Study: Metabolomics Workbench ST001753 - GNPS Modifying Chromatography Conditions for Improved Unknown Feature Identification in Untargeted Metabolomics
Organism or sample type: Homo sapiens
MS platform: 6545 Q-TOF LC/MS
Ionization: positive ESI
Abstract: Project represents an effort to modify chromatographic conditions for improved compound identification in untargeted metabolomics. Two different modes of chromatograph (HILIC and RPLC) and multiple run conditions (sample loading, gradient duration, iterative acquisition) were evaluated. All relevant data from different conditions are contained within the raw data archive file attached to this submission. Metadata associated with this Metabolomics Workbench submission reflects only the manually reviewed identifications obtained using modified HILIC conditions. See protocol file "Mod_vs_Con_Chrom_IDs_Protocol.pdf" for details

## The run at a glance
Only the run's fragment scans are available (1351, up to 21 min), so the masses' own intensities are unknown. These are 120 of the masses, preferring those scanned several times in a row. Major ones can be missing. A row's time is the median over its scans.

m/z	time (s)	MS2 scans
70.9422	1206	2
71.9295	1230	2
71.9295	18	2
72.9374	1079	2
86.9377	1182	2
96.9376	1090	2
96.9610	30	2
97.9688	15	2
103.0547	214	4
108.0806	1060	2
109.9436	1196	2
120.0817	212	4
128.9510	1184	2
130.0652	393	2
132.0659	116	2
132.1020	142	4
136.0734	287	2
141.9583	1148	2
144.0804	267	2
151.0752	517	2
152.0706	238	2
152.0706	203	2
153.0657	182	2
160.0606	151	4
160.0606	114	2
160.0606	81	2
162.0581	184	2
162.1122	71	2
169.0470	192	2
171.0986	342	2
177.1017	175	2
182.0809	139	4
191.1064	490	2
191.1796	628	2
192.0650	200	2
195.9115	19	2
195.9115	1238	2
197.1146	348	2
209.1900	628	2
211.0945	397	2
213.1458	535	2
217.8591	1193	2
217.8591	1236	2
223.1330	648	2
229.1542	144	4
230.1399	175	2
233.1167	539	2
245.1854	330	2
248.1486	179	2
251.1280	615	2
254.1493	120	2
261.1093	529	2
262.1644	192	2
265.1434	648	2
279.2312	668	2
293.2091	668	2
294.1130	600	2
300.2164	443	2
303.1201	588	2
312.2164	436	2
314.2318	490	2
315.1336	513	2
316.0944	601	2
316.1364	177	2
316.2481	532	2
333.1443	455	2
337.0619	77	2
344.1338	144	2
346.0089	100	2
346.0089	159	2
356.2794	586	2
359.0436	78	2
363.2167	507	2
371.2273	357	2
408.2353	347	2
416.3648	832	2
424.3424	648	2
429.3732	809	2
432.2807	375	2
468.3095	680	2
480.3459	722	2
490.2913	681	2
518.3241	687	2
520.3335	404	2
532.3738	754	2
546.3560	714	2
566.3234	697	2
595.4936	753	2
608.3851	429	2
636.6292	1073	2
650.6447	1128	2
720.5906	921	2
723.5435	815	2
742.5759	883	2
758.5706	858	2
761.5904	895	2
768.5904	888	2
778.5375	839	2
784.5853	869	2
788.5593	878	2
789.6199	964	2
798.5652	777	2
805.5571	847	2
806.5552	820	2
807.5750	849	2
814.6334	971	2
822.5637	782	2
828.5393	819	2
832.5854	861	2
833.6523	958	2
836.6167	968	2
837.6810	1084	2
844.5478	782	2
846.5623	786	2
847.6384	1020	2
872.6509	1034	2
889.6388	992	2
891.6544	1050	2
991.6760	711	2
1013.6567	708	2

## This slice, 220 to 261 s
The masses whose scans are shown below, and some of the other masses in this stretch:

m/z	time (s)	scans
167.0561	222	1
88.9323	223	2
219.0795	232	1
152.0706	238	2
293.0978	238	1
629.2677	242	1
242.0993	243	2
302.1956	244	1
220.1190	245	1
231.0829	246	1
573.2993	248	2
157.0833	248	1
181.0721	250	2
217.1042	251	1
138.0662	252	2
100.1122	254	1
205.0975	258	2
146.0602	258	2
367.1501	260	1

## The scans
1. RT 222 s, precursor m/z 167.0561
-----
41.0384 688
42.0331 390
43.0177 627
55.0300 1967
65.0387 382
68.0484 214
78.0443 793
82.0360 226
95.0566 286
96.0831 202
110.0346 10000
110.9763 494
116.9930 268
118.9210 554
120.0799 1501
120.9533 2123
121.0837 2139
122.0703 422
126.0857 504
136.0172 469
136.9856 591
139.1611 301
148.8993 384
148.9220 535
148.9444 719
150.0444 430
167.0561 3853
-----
Tentatively 1-Methylxanthine, Cn1c(=O)[nH]c2nc[nH]c2c1=O (C6H6N4O2, [M+H]+).
Structure candidates for C6H6N4O2 [M+H]+, most likely first:
1-Methylxanthine, Cn1c(=O)[nH]c2nc[nH]c2c1=O, p=58%
none of these, p=42%
Peak assignments:
167.0561 C6H7N4O2+ precursor
110.0346 C4H4N3O+ loss of C2H3NO
55.0300 C2H3N2+ loss of C4H4N2O2
43.0177 C2H3O+ loss of C4H4N4O
41.0384 C3H5+ loss of C3H2N4O2

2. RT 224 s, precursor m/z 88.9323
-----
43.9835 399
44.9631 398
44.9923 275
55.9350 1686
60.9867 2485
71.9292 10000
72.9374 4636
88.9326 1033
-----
Likely inorganic or metal-containing ion.

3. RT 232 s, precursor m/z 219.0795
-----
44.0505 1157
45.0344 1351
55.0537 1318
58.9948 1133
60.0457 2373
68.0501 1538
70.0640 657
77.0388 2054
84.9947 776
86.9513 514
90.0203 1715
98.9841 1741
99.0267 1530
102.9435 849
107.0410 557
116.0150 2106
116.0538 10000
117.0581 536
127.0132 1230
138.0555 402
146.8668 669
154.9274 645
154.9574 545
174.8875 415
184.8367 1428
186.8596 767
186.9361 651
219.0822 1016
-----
Ion formula C8H15N2O3S+; adduct and structure open. This scan alone may not settle the call.

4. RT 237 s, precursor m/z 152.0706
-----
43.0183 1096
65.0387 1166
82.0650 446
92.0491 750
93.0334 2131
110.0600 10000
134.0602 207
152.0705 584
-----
Acetaminophen, C8H9NO2, [M+H]+, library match (level 2). SMILES c1cc(NC(C)=O)ccc1O Alternative with the same formula: 2-Acetamidophenol (CC(=O)Nc1ccccc1O).
Peak assignments:
152.0705 C8H10NO2+ precursor
110.0600 C6H8NO+ loss of C2H2O
93.0334 C6H5O+ loss of C2H5NO
92.0491 C6H6N+ loss of C2H4O2
82.0650 C5H8N+ loss of C3H2O2
65.0387 C5H5+ loss of C3H5NO2
43.0183 C2H3O+ loss of C6H7NO

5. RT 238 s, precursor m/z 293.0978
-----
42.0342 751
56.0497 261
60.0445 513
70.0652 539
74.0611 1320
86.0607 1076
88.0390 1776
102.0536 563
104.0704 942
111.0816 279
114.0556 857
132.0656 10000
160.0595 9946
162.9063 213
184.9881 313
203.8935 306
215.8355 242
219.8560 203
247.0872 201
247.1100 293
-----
Neutral formula C10H16N2O8 ([M+H]+); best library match EDTA, SMILES O=C(O)CN(CCN(CC(=O)O)CC(=O)O)CC(=O)O. No standard was run, so an isomer is possible.
Peak assignments:
160.0595 C6H10NO4+ from *CCN(CC(=O)O)CC(=O)O
132.0656 C5H10NO3+ loss of C5H7NO5
114.0556 C5H8NO2+ loss of C5H9NO6
104.0704 C4H10NO2+ loss of C6H7NO6
88.0390 C3H6NO2+
86.0607 C4H8NO+
60.0445 C2H6NO+
56.0497 C3H6N+

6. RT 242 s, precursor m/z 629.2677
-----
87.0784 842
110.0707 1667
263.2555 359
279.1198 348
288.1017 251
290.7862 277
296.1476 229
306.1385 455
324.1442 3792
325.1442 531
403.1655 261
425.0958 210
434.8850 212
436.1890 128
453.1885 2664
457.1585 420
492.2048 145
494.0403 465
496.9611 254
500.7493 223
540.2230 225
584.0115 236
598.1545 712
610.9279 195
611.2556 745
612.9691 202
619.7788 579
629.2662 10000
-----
Likely formula C28H36N8O9 ([M+H]+, ion C28H37N8O9+). Likely class: Polypeptides. This scan alone may not settle the call.
Structure candidates for C28H36N8O9 [M+H]+, most likely first:
CC(NC(=O)C(CO)NC(=O)C(CCC(=O)O)NC(=O)C(Cc1c[nH]c2ccccc12)NC(=O)C(N)Cc1cnc[nH]1)C(=O)O (in silico), p=18%
none of these, p=82%
Peak assignments:
629.2662 C28H37N8O9+ precursor
611.2556 C28H35N8O8+ loss of H2O
288.1017 C19H14NO2+
279.1198 C11H15N6O3+
110.0707 C5H8N3+

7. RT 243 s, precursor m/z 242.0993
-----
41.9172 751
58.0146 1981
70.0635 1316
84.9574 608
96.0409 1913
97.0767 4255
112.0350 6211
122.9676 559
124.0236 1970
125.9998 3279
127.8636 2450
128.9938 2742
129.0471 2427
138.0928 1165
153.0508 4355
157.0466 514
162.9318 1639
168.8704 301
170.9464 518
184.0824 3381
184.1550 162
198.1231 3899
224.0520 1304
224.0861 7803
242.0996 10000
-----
Tentative composition C9H17NNaO5+.

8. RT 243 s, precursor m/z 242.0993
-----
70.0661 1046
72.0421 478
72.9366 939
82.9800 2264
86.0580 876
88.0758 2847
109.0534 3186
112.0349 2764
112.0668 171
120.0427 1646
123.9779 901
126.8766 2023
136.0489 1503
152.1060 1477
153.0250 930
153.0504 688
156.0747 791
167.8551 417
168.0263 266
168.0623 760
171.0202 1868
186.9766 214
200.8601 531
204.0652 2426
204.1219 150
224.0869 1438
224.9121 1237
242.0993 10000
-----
Tentative composition C9H17NNaO5+. This scan alone may not settle the call.

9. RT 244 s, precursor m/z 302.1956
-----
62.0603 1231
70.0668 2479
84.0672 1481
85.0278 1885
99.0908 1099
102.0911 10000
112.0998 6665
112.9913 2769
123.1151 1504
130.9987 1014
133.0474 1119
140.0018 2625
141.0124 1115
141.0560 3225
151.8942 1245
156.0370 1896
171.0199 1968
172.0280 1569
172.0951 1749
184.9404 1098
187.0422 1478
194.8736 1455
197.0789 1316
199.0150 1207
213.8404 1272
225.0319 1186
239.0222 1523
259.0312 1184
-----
Tentative composition C15H28NO5+. This scan alone may not settle the call. Much of the strong signal is not assigned to this ion.

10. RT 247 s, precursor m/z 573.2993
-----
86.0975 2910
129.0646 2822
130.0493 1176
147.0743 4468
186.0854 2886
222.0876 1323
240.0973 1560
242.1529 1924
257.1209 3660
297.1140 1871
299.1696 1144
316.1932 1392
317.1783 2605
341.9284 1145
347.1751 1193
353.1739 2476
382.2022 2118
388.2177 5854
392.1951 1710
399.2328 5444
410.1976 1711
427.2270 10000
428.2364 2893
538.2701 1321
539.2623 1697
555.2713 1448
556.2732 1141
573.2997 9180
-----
Tentatively CCC(C)C(NC(=O)CNC(=O)C(N)CCC(N)=O)C(=O)NC(C)C(=O)NCC(=O)NC(CCC(N)=O)C(=O)O or a related isomer (C23H40N8O9, [M+H]+). Likely class: Polypeptides.
Peak assignments:
573.2997 C23H41N8O9+ precursor
556.2732 C23H38N7O9+ loss of NH3
410.1976 C13H28N7O8+ loss of C10H13NO
388.2177 C16H30N5O6+ loss of C7H11N3O3
382.2022 C12H28N7O7+ loss of C11H13NO2
317.1783 C8H25N6O7+
316.1932 C8H26N7O6+
242.1529 C16H20NO+
240.0973 C10H14N3O4+
222.0876 C10H12N3O3+
130.0493 C5H8NO3+

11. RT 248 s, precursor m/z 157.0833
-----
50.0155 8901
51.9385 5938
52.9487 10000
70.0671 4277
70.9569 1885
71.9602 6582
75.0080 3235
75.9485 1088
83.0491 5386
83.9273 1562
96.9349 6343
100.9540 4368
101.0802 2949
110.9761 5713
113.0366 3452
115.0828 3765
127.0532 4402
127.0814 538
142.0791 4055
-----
Low-mass fragments fit 83.0491 C5H7O+. No formula scored well. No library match.

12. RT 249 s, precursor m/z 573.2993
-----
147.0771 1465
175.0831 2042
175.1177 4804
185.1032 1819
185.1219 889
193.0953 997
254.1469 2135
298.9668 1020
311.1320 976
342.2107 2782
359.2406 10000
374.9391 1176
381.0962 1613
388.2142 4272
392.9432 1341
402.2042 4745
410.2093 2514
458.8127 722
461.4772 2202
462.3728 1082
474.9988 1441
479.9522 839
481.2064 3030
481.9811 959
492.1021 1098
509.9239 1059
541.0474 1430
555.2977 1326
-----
Likely formula C23H40N8O9 ([M+H]+, ion C23H41N8O9+). Likely class: Polypeptides. This scan alone may not settle the call.
Peak assignments:
388.2142 C11H30N7O8+ loss of C12H11NO
342.2107 C14H32NO8+
185.1032 C7H13N4O2+
175.0831 C5H11N4O3+
147.0771 C5H11N2O3+

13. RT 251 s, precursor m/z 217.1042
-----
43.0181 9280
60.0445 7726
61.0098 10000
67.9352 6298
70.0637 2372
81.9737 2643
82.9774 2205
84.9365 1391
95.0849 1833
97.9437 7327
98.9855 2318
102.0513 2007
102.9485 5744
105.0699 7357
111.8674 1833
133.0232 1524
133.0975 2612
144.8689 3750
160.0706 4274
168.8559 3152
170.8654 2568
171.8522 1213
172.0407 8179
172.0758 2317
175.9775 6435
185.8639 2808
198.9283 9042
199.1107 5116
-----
Low-mass fragments fit 105.0699 C8H9+, 60.0445 C2H6NO+. No formula scored well. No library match.

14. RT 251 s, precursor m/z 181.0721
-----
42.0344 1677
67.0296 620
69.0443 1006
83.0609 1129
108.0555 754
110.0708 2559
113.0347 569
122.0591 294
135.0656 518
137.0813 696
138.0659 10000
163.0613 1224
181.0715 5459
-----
[M+H]+, C7H8N4O2, Cn1cnc2c1c(=O)[nH]c(=O)n2C, Theobromine [level 2]. Class: Organoheterocyclic compounds / Imidazopyrimidines.
Peak assignments:
181.0715 C7H9N4O2+ precursor
163.0613 C7H7N4O+ loss of H2O
138.0659 C6H8N3O+ loss of HNCO
137.0813 C6H9N4+ loss of CO2
135.0656 C6H7N4+ loss of CH2O2
113.0347 C4H5N2O2+ loss of C3H4N2
110.0708 C5H8N3+ loss of C2HNO2
108.0555 C5H6N3+ loss of C2H3NO2
83.0609 C4H7N2+ loss of C3H2N2O2
69.0443 C3H5N2+ loss of C4H4N2O2
67.0296 C3H3N2+ loss of C4H6N2O2

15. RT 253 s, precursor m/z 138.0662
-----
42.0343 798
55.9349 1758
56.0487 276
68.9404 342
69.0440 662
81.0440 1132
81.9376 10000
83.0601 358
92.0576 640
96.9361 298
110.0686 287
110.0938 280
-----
Ion formula C6H8N3O+; adduct and structure open. This scan alone may not settle the call. Much of the strong signal is not assigned to this ion.

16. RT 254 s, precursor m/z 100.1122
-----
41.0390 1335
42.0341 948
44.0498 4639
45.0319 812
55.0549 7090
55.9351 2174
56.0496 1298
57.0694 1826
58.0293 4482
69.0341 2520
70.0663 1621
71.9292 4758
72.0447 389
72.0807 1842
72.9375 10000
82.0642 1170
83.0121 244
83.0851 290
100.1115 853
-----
Likely formula C6H13N ([M+H]+, ion C6H14N+). Much of the strong signal is not assigned to this ion.

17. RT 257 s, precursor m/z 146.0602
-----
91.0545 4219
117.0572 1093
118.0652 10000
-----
Ion formula C9H8NO+; adduct and structure open. May be an in-source fragment.
Peak assignments:
118.0652 C8H8N+ loss of CO
117.0572 C8H7N+•
91.0545 C7H7+ loss of C2HNO

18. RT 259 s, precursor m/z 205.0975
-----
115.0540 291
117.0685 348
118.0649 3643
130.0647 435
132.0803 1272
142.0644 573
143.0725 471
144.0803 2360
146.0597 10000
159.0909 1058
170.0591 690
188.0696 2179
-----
[M+H]+, C11H12N2O2, NC(Cc1c[nH]c2ccccc12)C(=O)O, Tryptophan [level 2] Stereochemistry is not determined.
Peak assignments:
188.0696 C11H10NO2+ loss of NH3
170.0591 C11H8NO+ loss of H2O + NH3
159.0909 C10H11N2+ tryptophan immonium
146.0597 C9H8NO+ loss of C2H5NO
144.0803 C10H10N+ loss of CH3NO2
142.0644 C10H8N+ loss of CH5NO2
132.0803 C9H10N+ from *Cc1c[nH]c2ccccc12
130.0647 C9H8N+ indolylmethyl (quinolinium)
118.0649 C8H8N+ from *c1c[nH]c2ccccc12
115.0540 C9H7+ loss of C2H6N2O2

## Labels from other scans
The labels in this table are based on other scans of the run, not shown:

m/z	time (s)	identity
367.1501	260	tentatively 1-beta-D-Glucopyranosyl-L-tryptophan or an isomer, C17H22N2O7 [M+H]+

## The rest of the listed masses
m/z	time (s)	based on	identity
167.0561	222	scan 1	tentatively 1-Methylxanthine, C6H6N4O2 [M+H]+
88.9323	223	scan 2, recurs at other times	probably an inorganic or metal-containing ion (perhaps background, or a peak's tail)
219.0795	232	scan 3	probably C8H15N2O3S+
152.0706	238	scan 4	putatively Acetaminophen or an isomer, C8H9NO2 [M+H]+
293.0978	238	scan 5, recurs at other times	putatively EDTA, C10H16N2O8 [M+H]+, usually a lab contaminant (perhaps background, or a peak's tail)
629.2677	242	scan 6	probably C28H36N8O9 [M+H]+
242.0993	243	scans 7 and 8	tentatively C9H17NNaO5+
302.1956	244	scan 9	tentatively C15H28NO5+ (the spectrum may be mixed)
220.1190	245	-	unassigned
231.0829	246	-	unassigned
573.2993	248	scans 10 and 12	tentatively CCC(C)C(NC(=O)CNC(=O)C(N)CCC(N)=O)C(=O)NC(C)C(=O)NCC(=O)NC(CCC(N)=O)C(=O)O or an isomer, C23H40N8O9 [M+H]+
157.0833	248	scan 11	unassigned
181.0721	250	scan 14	putatively Theobromine, C7H8N4O2 [M+H]+
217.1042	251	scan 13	unassigned
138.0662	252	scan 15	probably C6H8N3O+ (the spectrum may be mixed)
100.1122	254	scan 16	probably C6H13N [M+H]+ (the spectrum may be mixed)
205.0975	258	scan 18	putatively Tryptophan, C11H12N2O2 [M+H]+
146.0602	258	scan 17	C9H8NO+